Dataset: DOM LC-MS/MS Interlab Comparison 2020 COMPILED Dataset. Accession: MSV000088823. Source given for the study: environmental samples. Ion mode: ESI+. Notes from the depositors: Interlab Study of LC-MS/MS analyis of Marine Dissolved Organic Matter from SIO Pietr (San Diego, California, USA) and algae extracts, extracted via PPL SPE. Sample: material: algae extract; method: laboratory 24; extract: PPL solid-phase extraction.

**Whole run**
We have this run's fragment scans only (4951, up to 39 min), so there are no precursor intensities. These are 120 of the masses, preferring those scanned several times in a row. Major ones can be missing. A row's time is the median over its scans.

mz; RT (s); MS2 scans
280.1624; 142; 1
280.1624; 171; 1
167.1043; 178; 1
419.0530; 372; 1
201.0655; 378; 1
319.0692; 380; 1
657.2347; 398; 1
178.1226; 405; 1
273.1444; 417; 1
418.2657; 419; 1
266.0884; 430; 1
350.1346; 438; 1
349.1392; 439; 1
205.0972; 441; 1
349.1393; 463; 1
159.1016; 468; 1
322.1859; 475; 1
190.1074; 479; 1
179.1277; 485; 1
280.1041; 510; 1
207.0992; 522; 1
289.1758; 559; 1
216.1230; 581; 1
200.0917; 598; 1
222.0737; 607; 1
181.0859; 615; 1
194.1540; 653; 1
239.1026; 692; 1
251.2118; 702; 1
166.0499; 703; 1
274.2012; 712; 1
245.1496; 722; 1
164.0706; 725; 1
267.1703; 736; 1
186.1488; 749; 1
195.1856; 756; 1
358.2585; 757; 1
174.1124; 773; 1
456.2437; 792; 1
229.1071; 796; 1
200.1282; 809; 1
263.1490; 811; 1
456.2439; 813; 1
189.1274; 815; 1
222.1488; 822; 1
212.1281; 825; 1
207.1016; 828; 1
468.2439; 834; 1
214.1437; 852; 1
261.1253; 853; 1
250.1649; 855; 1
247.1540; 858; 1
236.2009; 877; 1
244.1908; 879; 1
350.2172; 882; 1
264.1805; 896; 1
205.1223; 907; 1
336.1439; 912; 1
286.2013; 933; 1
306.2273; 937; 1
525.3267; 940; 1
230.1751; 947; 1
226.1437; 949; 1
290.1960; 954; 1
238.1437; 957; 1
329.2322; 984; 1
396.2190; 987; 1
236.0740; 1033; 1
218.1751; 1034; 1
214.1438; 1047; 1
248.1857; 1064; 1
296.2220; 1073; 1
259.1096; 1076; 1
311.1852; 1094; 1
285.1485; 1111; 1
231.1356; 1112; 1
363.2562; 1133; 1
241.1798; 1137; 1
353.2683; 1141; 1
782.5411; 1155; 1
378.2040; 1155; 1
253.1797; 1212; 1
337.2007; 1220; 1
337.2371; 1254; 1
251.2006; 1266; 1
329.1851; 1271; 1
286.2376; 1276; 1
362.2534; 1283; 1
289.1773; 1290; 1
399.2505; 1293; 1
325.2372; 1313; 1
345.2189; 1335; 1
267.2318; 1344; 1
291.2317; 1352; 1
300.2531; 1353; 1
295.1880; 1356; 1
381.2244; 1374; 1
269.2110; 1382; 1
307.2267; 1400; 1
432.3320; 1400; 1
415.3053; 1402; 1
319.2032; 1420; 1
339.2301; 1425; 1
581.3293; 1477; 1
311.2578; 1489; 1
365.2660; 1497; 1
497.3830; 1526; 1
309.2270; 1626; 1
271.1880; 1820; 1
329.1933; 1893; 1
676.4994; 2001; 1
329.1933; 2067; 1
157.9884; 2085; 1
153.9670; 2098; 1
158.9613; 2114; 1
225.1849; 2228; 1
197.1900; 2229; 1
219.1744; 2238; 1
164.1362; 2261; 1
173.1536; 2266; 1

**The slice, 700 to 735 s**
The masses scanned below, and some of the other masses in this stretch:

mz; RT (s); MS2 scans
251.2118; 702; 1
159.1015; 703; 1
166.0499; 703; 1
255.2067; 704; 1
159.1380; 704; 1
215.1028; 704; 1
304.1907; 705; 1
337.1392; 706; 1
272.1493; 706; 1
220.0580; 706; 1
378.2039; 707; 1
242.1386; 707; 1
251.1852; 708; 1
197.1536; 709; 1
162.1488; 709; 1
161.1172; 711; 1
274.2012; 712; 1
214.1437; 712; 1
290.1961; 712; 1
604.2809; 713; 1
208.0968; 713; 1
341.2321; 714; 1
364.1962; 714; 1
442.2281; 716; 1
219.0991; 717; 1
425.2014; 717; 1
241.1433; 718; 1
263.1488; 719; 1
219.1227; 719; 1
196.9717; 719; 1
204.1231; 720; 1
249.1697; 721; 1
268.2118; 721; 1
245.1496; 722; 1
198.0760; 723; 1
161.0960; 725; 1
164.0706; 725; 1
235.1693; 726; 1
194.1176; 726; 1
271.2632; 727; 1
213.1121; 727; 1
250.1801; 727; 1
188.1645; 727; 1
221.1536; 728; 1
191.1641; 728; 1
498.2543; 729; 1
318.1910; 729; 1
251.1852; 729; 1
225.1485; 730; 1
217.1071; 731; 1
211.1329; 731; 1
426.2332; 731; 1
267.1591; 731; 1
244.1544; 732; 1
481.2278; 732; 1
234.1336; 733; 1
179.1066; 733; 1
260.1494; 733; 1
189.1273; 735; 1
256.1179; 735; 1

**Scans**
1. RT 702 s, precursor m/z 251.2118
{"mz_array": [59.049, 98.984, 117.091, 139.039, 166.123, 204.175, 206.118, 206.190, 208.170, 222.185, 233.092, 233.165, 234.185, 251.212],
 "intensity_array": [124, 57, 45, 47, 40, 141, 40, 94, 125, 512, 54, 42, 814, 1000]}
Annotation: Composition C15H27N2O+; not identified further. Estimated probability 0.95.
Fragment ions:
251.212 C15H27N2O+ precursor
234.185 C15H24NO+ (NH3 lost)
222.185 C14H24NO+ (CH3N lost)
208.170 C13H22NO+ (C2H5N lost)
206.190 C14H24N+ (CH3NO lost)
204.175 C14H22N+ (CH5NO lost)
166.123 C10H16NO+ (C5H11N lost)
59.049 C3H7O+

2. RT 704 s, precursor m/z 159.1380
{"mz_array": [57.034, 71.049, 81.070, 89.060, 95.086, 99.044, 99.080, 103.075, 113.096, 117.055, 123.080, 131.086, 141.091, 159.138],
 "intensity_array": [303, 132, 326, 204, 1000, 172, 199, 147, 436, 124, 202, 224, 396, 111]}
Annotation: Likely formula C9H18O2 ([M+H]+, ion C9H19O2+). Estimated probability 0.98.
Structure candidates for C9H18O2 [M+H]+, most likely first:
7-methyloctanoic acid, CC(C)CCCCCC(=O)O: 0.03
Perlargonic acid, CCCCCCCCC(=O)O: 0.03
6-methyloctanoic acid, CCC(C)CCCCC(=O)O: 0.03
4-Methyl-octanoic Acid, CCCCC(C)CCC(=O)O: 0.03
none of these: 0.88
Fragment ions:
159.138 C9H19O2+ precursor
113.096 C7H13O+ (C2H6O lost)
103.075 C5H11O2+ (C4H8 lost)
99.080 C6H11O+ (C3H8O lost)
95.086 C7H11+
81.070 C6H9+
71.049 C4H7O+ (C5H12O lost)
57.034 C3H5O+

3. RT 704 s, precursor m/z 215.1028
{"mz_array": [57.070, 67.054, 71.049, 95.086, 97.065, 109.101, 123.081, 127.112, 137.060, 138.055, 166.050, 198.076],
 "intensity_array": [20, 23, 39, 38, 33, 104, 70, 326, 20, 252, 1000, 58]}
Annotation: Likely formula C9H11NO4 ([M+NH4]+, ion C9H15N2O4+). Estimated probability 0.98.
Fragment ions:
198.076 C9H12NO4+ (NH3 lost)
166.050 C8H8NO3+
138.055 C7H8NO2+ (C2H7NO2 lost)
127.112 C8H15O+ (CN2O3 lost)
123.081 C8H11O+ (CH4N2O3 lost)
109.101 C8H13+

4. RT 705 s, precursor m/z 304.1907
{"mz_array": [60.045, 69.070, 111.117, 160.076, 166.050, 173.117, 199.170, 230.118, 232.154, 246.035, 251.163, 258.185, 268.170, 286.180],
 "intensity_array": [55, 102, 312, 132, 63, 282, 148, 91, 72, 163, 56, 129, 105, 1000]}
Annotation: Composition C18H26NO3+; not identified further. Estimated probability 0.99.
Fragment ions:
286.180 C18H24NO2+ (H2O lost)
268.170 C18H22NO+ (2 H2O lost)
258.185 C17H24NO+ (CH2O2 lost)
230.118 C14H16NO2+ (C4H10O lost)
199.170 C12H23O2+
173.117 C9H17O3+
166.050 C8H8NO3+
160.076 C10H10NO+
111.117 C8H15+
69.070 C5H9+
60.045 C2H6NO+

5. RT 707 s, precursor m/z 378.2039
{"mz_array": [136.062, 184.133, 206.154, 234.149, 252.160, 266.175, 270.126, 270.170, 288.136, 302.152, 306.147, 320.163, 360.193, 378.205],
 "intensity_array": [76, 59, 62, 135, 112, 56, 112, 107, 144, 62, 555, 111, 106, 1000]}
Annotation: Precursor loses H2O to 360.193. Fragments with one fitting formula: 136.062 C5H6N5+. Formula candidates: C22H29NNaO3+, score 0.09. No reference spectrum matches.

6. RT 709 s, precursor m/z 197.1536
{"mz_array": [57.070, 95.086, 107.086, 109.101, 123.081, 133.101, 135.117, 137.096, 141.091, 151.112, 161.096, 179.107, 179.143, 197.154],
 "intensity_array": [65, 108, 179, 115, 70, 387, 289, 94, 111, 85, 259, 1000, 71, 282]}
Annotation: Composition C12H21O2+; not identified further.

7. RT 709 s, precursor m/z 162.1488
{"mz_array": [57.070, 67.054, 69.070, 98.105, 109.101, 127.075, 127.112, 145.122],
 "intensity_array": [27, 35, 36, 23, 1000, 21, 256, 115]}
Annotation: Likely formula C8H16O2 ([M+NH4]+, ion C8H20NO2+). Estimated probability 0.96.
Fragment ions:
145.122 C8H17O2+ (NH3 lost)
127.112 C8H15O+ (H2O + NH3 lost)
109.101 C8H13+ (2 H2O + NH3 lost)

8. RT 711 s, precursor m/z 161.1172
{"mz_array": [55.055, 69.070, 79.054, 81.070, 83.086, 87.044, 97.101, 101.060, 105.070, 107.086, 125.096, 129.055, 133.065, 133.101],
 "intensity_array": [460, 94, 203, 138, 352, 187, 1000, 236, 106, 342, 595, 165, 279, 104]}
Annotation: Likely formula C8H16O3 ([M+H]+, ion C8H17O3+). Estimated probability 0.98.
Structure candidates for C8H16O3 [M+H]+, most likely first:
8-Hydroxyoctanoic acid, O=C(O)CCCCCCCO: 0.32
7-Hydroxyoctanoic acid, CC(O)CCCCCC(=O)O: 0.06
3-Hydroxyoctanoic acid, CCCCCC(O)CC(=O)O: 0.05
none of these: 0.57
Fragment ions:
125.096 C8H13O+ (2 H2O lost)
107.086 C8H11+ (3 H2O lost)
101.060 C5H9O2+ (C3H8O lost)
97.101 C7H13+ (CH2O2 + H2O lost)
87.044 C4H7O2+ (C4H10O lost)
83.086 C6H11+ (C2H6O3 lost)
81.070 C6H9+
79.054 C6H7+
69.070 C5H9+ (C3H8O3 lost)
55.055 C4H7+

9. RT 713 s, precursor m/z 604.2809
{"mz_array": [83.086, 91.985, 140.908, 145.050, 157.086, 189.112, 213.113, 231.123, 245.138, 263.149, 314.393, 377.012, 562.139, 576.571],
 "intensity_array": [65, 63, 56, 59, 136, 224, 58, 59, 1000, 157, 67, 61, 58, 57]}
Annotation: Tentative composition C24H46NO16+. Estimated probability 0.51.
Fragment ions:
263.149 C12H23O6+
245.138 C12H21O5+
231.123 C11H19O5+
213.113 C11H17O4+
189.112 C9H17O4+
157.086 C8H13O3+
145.050 C6H9O4+
83.086 C6H11+

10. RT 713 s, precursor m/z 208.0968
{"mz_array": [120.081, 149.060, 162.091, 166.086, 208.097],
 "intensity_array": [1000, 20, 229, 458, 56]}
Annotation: [M+H]+ of N-acetylphenylalanine (C11H13NO3); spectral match. CC(=O)NC(Cc1ccccc1)C(=O)O. Class: Organic acids and derivatives > Carboxylic acids and derivatives.
Fragment ions:
208.097 C11H14NO3+ precursor
166.086 C9H12NO2+ (C2H2O lost)
162.091 C10H12NO+ (CH2O2 lost)
149.060 C9H9O2+ (piece *C(Cc1ccccc1)C(=O)O)
120.081 C8H10N+ phenylalanine immonium

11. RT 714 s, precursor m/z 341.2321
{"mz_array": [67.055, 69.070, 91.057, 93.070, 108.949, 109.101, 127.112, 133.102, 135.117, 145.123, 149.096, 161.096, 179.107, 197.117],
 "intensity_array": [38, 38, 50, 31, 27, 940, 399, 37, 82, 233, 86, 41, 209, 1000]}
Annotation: Likely formula C19H32O5 ([M+H]+, ion C19H33O5+). Estimated probability 0.73.
Fragment ions:
197.117 C11H17O3+
179.107 C11H15O2+
161.096 C11H13O+
149.096 C10H13O+
145.123 C8H17O2+
135.117 C10H15+
127.112 C8H15O+
109.101 C8H13+

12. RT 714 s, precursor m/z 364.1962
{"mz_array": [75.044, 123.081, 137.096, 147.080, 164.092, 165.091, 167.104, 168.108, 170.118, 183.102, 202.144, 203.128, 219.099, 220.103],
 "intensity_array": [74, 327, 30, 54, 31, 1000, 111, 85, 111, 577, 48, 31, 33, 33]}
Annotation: Likely formula C16H26O8 ([M+NH4]+, ion C16H30NO8+). Estimated probability 0.98.
Fragment ions:
202.144 C10H20NO3+
183.102 C10H15O3+
170.118 C9H16NO2+
165.091 C10H13O2+
147.080 C10H11O+
123.081 C8H11O+
75.044 C3H7O2+

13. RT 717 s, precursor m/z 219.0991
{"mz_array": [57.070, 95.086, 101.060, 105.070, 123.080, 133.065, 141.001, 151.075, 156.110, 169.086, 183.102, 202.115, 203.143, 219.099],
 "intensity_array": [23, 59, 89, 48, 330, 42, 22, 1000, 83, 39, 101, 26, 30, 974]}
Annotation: [M+Na]+ of C11H16O3, probably Loliolide, CC1(C)CC(O)CC2(C)OC(=O)C=C12. Estimated probability 0.79. Likely class: Benzofurans. This ion alone may not settle the call.
Fragment ions:
219.099 C11H16NaO3+ precursor
183.102 C10H15O3+ (CHNa lost)
151.075 C9H11O2+ (C2H5NaO lost)
133.065 C9H9O+
123.080 C8H11O+ (C3H5NaO2 lost)
105.070 C8H9+
101.060 C5H9O2+
95.086 C7H11+

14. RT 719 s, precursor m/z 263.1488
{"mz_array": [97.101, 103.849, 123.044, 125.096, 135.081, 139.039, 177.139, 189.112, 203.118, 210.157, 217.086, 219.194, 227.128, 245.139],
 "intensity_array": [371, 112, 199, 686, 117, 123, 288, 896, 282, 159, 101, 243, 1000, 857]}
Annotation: Likely formula C12H22O6 ([M+H]+, ion C12H23O6+). Estimated probability 0.90. Likely class: Hydroxy acids and derivatives.
Fragment ions:
245.139 C12H21O5+ (H2O lost)
227.128 C12H19O4+ (2 H2O lost)
189.112 C9H17O4+ (C3H6O2 lost)
139.039 C7H7O3+
135.081 C9H11O+
125.096 C8H13O+
123.044 C7H7O2+
97.101 C7H13+

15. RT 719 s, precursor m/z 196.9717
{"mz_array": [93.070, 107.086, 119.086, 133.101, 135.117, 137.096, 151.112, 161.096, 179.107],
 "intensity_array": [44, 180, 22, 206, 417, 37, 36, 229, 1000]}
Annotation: No formula scored well. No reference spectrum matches.

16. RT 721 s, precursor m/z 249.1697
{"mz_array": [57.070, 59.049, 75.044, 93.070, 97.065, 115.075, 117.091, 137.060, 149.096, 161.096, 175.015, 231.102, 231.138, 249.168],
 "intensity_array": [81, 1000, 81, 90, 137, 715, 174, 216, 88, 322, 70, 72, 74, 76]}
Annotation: Likely formula C12H24O5 ([M+H]+, ion C12H25O5+). Estimated probability 0.97. Likely class: Organooxygen compounds.
Structure candidates for C12H24O5 [M+H]+, most likely first:
2-[2-[2-(oxiran-2-ylmethoxy)propoxy]propoxy]propan-1-ol, CC(CO)OCC(C)OCC(C)OCC1CO1: 0.08
CC(O)COC(C)COC(C)COCC1CO1: 0.07
none of these: 0.85
Fragment ions:
249.168 C12H25O5+ precursor
161.096 C11H13O+
149.096 C10H13O+
117.091 C6H13O2+
115.075 C6H11O2+
97.065 C6H9O+
93.070 C7H9+
75.044 C3H7O2+
59.049 C3H7O+
57.070 C4H9+

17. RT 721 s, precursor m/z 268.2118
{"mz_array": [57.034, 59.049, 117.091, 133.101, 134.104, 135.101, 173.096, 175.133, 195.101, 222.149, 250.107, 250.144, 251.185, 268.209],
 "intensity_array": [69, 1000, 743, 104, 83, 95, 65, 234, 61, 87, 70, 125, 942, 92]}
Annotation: Likely formula C12H26O5 ([M+NH4]+, ion C12H30NO5+). Estimated probability 0.95. Likely class: Organooxygen compounds.
Structure candidates for C12H26O5 [M+NH4]+, most likely first:
3-[3-[3-(3-hydroxypropoxy)propoxy]propoxy]propan-1-ol, OCCCOCCCOCCCOCCCO: 0.48
Tetrapropylene glycol, CC(O)COC(C)COC(C)COC(C)CO: 0.23
none of these: 0.29
Fragment ions:
268.209 C12H30NO5+ precursor
251.185 C12H27O5+ (NH3 lost)
175.133 C9H19O3+
135.101 C6H15O3+
133.101 C10H13+
117.091 C6H13O2+
59.049 C3H7O+
57.034 C3H5O+

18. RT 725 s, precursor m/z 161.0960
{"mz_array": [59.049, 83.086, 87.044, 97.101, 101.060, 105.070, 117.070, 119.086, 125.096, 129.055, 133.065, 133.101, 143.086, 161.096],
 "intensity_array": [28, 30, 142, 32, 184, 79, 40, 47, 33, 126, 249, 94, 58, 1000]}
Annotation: Composition C11H13O+; not identified further. Estimated probability 0.94.
Fragment ions:
161.096 C11H13O+ precursor
143.086 C11H11+ (H2O lost)
133.101 C10H13+ (CO lost)
133.065 C9H9O+ (C2H4 lost)
119.086 C9H11+ (C2H2O lost)
117.070 C9H9+ (C2H4O lost)
105.070 C8H9+ (C3H4O lost)
59.049 C3H7O+

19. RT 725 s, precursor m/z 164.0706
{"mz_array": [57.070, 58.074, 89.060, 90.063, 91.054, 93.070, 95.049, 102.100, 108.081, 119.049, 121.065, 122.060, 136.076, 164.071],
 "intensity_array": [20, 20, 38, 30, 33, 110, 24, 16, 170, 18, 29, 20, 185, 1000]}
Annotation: Likely formula C9H9NO2 ([M+H]+, ion C9H10NO2+). Estimated probability 0.84.
Fragment ions:
164.071 C9H10NO2+ precursor
136.076 C8H10NO+ (CO lost)
122.060 C7H8NO+ (C2H2O lost)
121.065 C8H9O+ (HNCO lost)
119.049 C8H7O+ (CH3NO lost)
108.081 C7H10N+ (C2O2 lost)
95.049 C6H7O+ (C3H3NO lost)
93.070 C7H9+ (C2HNO2 lost)
91.054 C7H7+ (C2H3NO2 lost)

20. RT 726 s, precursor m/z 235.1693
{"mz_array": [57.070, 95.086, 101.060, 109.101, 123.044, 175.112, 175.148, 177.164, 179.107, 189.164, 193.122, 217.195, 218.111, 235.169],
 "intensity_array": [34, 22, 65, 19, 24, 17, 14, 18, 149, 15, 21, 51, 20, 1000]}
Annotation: Likely formula C15H22O2 ([M+H]+, ion C15H23O2+). Estimated probability 0.96.
Fragment ions:
235.169 C15H23O2+ precursor
193.122 C12H17O2+ (C3H6 lost)
189.164 C14H21+ (CH2O2 lost)
179.107 C11H15O2+ (C4H8 lost)
177.164 C13H21+ (C2H2O2 lost)
175.148 C13H19+ (C2H4O2 lost)
175.112 C12H15O+ (C3H8O lost)
123.044 C7H7O2+
109.101 C8H13+
101.060 C5H9O2+
95.086 C7H11+
57.070 C4H9+

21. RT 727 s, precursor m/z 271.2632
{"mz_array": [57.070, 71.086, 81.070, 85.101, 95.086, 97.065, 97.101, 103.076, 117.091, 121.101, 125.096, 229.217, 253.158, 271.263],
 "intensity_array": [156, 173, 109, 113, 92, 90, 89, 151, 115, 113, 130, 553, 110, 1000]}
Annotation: Likely formula C17H34O2 ([M+H]+, ion C17H35O2+). Estimated probability 0.95. Likely class: Fatty Acyls.
Fragment ions:
271.263 C17H35O2+ precursor
229.217 C14H29O2+ (C3H6 lost)
125.096 C8H13O+
117.091 C6H13O2+
103.076 C5H11O2+
97.101 C7H13+
97.065 C6H9O+
95.086 C7H11+
85.101 C6H13+
81.070 C6H9+
71.086 C5H11+
57.070 C4H9+

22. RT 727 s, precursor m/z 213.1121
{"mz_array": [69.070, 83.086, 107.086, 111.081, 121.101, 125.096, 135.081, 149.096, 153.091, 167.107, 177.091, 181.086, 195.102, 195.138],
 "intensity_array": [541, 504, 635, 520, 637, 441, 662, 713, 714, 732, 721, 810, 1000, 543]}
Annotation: Composition C11H17O4+; not identified further. Estimated probability 1.00.
Fragment ions:
195.102 C11H15O3+ (H2O lost)
181.086 C10H13O3+ (CH4O lost)
177.091 C11H13O2+ (2 H2O lost)
167.107 C10H15O2+ (CH2O2 lost)
153.091 C9H13O2+ (C2H4O2 lost)
149.096 C10H13O+ (CH2O2 + H2O lost)
135.081 C9H11O+ (C2H6O3 lost)
125.096 C8H13O+ (C3H4O3 lost)
111.081 C7H11O+
107.086 C8H11+
83.086 C6H11+
69.070 C5H9+

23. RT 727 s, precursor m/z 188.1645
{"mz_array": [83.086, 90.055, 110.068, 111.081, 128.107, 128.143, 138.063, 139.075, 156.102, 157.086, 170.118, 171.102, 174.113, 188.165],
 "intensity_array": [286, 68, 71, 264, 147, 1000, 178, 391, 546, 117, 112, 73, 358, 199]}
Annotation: Likely formula C10H21NO2 ([M+H]+, ion C10H22NO2+).

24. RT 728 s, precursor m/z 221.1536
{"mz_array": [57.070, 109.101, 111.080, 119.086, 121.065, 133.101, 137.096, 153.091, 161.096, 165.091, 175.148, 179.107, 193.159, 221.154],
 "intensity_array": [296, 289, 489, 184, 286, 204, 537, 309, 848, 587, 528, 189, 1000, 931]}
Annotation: Likely formula C14H20O2 ([M+H]+, ion C14H21O2+). Estimated probability 0.79.
Structure candidates for C14H20O2 [M+H]+, most likely first:
2,6-Di-tert-butyl-1,4-benzoquinone, CC(C)(C)C1=CC(=O)C=C(C(C)(C)C)C1=O: 0.16
3,5-Di-tert-butyl-o-benzoquinone, CC(C)(C)C1=CC(=O)C(=O)C(C(C)(C)C)=C1: 0.07
CC(C)(C)C1=CC(=O)C(C(C)(C)C)=CC1=O: 0.05
none of these: 0.72
Fragment ions:
221.154 C14H21O2+ precursor
193.159 C13H21O+ (CO lost)
179.107 C11H15O2+ (C3H6 lost)
175.148 C13H19+ (CH2O2 lost)
165.091 C10H13O2+ (C4H8 lost)
161.096 C11H13O+ (C3H8O lost)
153.091 C9H13O2+ (C5H8 lost)
137.096 C9H13O+ (C5H8O lost)
133.101 C10H13+ (C4H8O2 lost)
121.065 C8H9O+
119.086 C9H11+
111.080 C7H11O+
109.101 C8H13+
57.070 C4H9+

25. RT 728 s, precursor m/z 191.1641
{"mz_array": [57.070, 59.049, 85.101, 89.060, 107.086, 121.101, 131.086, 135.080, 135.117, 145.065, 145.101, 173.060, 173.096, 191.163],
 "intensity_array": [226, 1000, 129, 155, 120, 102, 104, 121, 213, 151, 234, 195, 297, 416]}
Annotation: Likely formula C10H22O3 ([M+H]+, ion C10H23O3+). Estimated probability 0.92. Likely class: Organooxygen compounds.
Fragment ions:
191.163 C10H23O3+ precursor
107.086 C8H11+
89.060 C4H9O2+
85.101 C6H13+
59.049 C3H7O+
57.070 C4H9+

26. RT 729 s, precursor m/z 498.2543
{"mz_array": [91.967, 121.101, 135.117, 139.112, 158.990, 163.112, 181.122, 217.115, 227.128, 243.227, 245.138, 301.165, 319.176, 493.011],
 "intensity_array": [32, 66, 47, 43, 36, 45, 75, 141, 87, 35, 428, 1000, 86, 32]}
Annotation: Likely formula C21H36O12 ([M+NH4]+, ion C21H40NO12+). Estimated probability 0.97.
Fragment ions:
319.176 C15H27O7+
301.165 C15H25O6+
245.138 C12H21O5+
227.128 C12H19O4+
181.122 C11H17O2+
163.112 C11H15O+
139.112 C9H15O+
135.117 C10H15+

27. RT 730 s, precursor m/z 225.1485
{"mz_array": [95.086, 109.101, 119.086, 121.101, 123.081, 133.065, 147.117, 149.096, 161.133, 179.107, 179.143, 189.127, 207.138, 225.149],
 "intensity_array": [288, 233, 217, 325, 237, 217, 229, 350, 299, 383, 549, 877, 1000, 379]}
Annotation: Likely formula C13H20O3 ([M+H]+, ion C13H21O3+). Estimated probability 0.91.
Fragment ions:
225.149 C13H21O3+ precursor
207.138 C13H19O2+ (H2O lost)
189.127 C13H17O+ (2 H2O lost)
179.143 C12H19O+ (CH2O2 lost)
179.107 C11H15O2+ (C2H6O lost)
161.133 C12H17+ (CH2O2 + H2O lost)
149.096 C10H13O+ (C3H8O2 lost)
147.117 C11H15+ (C2H6O3 lost)
123.081 C8H11O+
119.086 C9H11+
109.101 C8H13+
95.086 C7H11+

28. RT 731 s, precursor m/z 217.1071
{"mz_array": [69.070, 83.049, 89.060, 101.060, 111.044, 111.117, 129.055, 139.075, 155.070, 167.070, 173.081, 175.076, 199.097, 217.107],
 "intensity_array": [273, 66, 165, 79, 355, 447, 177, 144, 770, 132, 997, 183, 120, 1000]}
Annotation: Tentative composition C10H17O5+. Estimated probability 0.82.
Fragment ions:
217.107 C10H17O5+ precursor
199.097 C10H15O4+ (H2O lost)
173.081 C8H13O4+ (C2H4O lost)
167.070 C9H11O3+
155.070 C8H11O3+ (C2H6O2 lost)
139.075 C8H11O2+ (C2H6O3 lost)
129.055 C6H9O3+ (C4H8O2 lost)
111.117 C8H15+
111.044 C6H7O2+
101.060 C5H9O2+
89.060 C4H9O2+
83.049 C5H7O+
69.070 C5H9+

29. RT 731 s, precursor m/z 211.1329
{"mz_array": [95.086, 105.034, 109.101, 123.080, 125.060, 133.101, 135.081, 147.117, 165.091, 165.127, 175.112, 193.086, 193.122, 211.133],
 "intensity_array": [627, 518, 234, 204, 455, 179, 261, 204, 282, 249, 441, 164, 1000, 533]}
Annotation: Likely formula C12H18O3 ([M+H]+, ion C12H19O3+). Estimated probability 0.76.
Fragment ions:
211.133 C12H19O3+ precursor
193.122 C12H17O2+ (H2O lost)
175.112 C12H15O+ (2 H2O lost)
165.127 C11H17O+ (CH2O2 lost)
165.091 C10H13O2+ (C2H6O lost)
147.117 C11H15+ (CH2O2 + H2O lost)
135.081 C9H11O+ (C3H8O2 lost)
133.101 C10H13+ (C2H6O3 lost)
125.060 C7H9O2+ (C5H10O lost)
123.080 C8H11O+ (C4H8O2 lost)
109.101 C8H13+
105.034 C7H5O+
95.086 C7H11+

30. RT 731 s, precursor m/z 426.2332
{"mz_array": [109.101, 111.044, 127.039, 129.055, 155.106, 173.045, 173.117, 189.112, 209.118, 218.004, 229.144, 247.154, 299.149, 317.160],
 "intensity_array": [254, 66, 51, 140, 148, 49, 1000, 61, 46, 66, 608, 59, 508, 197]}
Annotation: Likely formula C18H32O10 ([M+NH4]+, ion C18H36NO10+). Estimated probability 0.94.
Fragment ions:
317.160 C15H25O7+
299.149 C15H23O6+
247.154 C12H23O5+
229.144 C12H21O4+
209.118 C12H17O3+
189.112 C9H17O4+
173.117 C9H17O3+
173.045 C7H9O5+
155.106 C9H15O2+
129.055 C6H9O3+
127.039 C6H7O3+
111.044 C6H7O2+
109.101 C8H13+

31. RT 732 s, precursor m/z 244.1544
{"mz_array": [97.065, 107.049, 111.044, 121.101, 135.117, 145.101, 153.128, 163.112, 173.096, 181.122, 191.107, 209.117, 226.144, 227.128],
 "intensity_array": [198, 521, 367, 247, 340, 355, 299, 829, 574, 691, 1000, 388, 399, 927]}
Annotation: Composition C12H22NO4+; not identified further. Estimated probability 1.00.
Fragment ions:
227.128 C12H19O4+ (NH3 lost)
226.144 C12H20NO3+ (H2O lost)
209.117 C12H17O3+ (H2O + NH3 lost)
191.107 C12H15O2+ (2 H2O + NH3 lost)
181.122 C11H17O2+ (CH5NO2 lost)
173.096 C12H13O+
163.112 C11H15O+
153.128 C10H17O+ (C2H5NO3 lost)
145.101 C11H13+
135.117 C10H15+
111.044 C6H7O2+
107.049 C7H7O+
97.065 C6H9O+

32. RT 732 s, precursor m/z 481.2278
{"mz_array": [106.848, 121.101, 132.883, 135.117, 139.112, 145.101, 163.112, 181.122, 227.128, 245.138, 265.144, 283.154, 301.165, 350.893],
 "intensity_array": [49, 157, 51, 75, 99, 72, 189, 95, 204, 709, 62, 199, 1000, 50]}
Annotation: Comes out with scan 26, and the two masses fit one molecule, C21H36O12, as [M+NH4]+ there and [M+H]+ here. That would make the ion C21H37O12+.
Fragment ions:
301.165 C15H25O6+
283.154 C15H23O5+
245.138 C12H21O5+
227.128 C12H19O4+
181.122 C11H17O2+
163.112 C11H15O+
145.101 C11H13+
139.112 C9H15O+
135.117 C10H15+

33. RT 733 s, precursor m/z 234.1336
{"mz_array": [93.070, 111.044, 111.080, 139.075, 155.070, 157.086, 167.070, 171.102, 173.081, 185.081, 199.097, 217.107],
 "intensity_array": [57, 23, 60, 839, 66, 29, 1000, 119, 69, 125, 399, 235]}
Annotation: Composition C10H20NO5+; not identified further. Estimated probability 1.00.
Fragment ions:
217.107 C10H17O5+ (NH3 lost)
199.097 C10H15O4+ (H2O + NH3 lost)
185.081 C9H13O4+
173.081 C8H13O4+ (C2H7NO lost)
171.102 C9H15O3+ (CH5NO2 lost)
167.070 C9H11O3+
155.070 C8H11O3+
139.075 C8H11O2+
111.080 C7H11O+
93.070 C7H9+

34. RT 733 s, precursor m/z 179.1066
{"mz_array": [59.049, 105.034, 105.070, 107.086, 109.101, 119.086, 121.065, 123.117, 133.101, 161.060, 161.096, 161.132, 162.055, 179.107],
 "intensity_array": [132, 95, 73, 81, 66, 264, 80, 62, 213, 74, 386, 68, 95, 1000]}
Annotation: Composition C11H15O2+; not identified further. Estimated probability 1.00.
Fragment ions:
179.107 C11H15O2+ precursor
161.096 C11H13O+ (H2O lost)
133.101 C10H13+ (CH2O2 lost)
123.117 C9H15+ (C2O2 lost)
121.065 C8H9O+ (C3H6O lost)
119.086 C9H11+ (C2H4O2 lost)
109.101 C8H13+ (C3H2O2 lost)
107.086 C8H11+ (C3H4O2 lost)
105.070 C8H9+ (C3H6O2 lost)
105.034 C7H5O+ (C4H10O lost)
59.049 C3H7O+

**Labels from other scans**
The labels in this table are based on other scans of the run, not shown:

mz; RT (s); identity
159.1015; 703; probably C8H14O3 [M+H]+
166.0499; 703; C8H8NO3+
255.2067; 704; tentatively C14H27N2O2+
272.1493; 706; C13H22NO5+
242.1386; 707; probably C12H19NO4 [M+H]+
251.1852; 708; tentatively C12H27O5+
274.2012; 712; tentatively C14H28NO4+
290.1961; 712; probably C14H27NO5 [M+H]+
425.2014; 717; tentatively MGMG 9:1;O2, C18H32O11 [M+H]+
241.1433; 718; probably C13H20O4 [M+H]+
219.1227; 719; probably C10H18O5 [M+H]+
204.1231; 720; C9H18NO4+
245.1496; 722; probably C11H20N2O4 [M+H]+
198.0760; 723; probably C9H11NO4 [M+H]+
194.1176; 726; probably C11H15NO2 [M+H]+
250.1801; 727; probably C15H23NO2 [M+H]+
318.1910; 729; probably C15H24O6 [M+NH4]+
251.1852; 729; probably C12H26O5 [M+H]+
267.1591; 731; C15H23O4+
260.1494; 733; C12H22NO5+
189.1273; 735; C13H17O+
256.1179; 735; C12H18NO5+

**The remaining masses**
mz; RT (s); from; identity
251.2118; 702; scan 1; C15H27N2O+
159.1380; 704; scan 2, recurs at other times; probably C9H18O2 [M+H]+ (perhaps background, or a peak's tail)
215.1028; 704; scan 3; probably C9H11NO4 [M+NH4]+
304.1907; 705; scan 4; C18H26NO3+
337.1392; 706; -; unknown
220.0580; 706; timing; probably [M+Na]+ of the molecule that gives 215.1028 (C9H11NO4)
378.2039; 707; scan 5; unknown
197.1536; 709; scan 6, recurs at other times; probably C12H21O2+ (perhaps background, or a peak's tail)
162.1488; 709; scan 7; probably C8H16O2 [M+NH4]+
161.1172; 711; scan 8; probably C8H16O3 [M+H]+
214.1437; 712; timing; probably [M+NH4]+ of the molecule that gives 219.0991 (likely Loliolide)
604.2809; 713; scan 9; tentatively C24H46NO16+
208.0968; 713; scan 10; putatively N-acetylphenylalanine, C11H13NO3 [M+H]+
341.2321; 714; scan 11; probably C19H32O5 [M+H]+
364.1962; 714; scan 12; probably C16H26O8 [M+NH4]+
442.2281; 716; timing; probably [M+NH4]+ of the molecule that gives 425.2014 (tentatively MGMG 9:1;O2)
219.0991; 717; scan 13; likely Loliolide, C11H16O3 [M+Na]+
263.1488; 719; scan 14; probably C12H22O6 [M+H]+
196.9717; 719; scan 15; unknown
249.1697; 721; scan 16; probably C12H24O5 [M+H]+
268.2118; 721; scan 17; probably C12H26O5 [M+NH4]+
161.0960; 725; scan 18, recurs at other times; C11H13O+ (perhaps background, or a peak's tail)
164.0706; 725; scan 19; probably C9H9NO2 [M+H]+
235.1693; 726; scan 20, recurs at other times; probably C15H22O2 [M+H]+ (perhaps background, or a peak's tail)
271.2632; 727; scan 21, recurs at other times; probably C17H34O2 [M+H]+ (perhaps background, or a peak's tail)
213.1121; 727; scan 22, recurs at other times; C11H17O4+ (perhaps background, or a peak's tail)
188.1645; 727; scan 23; probably C10H21NO2 [M+H]+
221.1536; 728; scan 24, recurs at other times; probably C14H20O2 [M+H]+ (perhaps background, or a peak's tail)
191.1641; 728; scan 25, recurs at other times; probably C10H22O3 [M+H]+ (perhaps background, or a peak's tail)
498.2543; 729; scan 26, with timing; probably [M+NH4]+ of the molecule that gives 481.2278 (C21H36O12)
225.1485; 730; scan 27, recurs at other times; probably C13H20O3 [M+H]+ (perhaps background, or a peak's tail)
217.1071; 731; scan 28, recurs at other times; tentatively C10H17O5+ (perhaps background, or a peak's tail)
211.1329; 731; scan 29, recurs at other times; probably C12H18O3 [M+H]+ (perhaps background, or a peak's tail)
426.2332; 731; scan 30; probably C18H32O10 [M+NH4]+
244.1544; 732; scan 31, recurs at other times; C12H22NO4+ (perhaps background, or a peak's tail)
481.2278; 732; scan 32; probably C21H36O12 [M+H]+
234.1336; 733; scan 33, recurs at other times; C10H20NO5+ (perhaps background, or a peak's tail)
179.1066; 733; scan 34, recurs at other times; C11H15O2+ (perhaps background, or a peak's tail)

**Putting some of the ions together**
- At 704 s, 2 masses probably come from one molecule, C9H11NO4: 215.1028 [M+NH4]+ and 220.0580 [M+Na]+.
- At 717 s, 2 masses probably come from one molecule, likely Loliolide (C11H16O3): 219.0991 [M+Na]+ and 214.1437 [M+NH4]+.
- At 717 s, 2 masses probably come from one molecule, tentatively MGMG 9:1;O2 (C18H32O11): 425.2014 [M+H]+ and 442.2281 [M+NH4]+.
- At 732 s, 2 masses probably come from one molecule, C21H36O12: 481.2278 [M+H]+ and 498.2543 [M+NH4]+.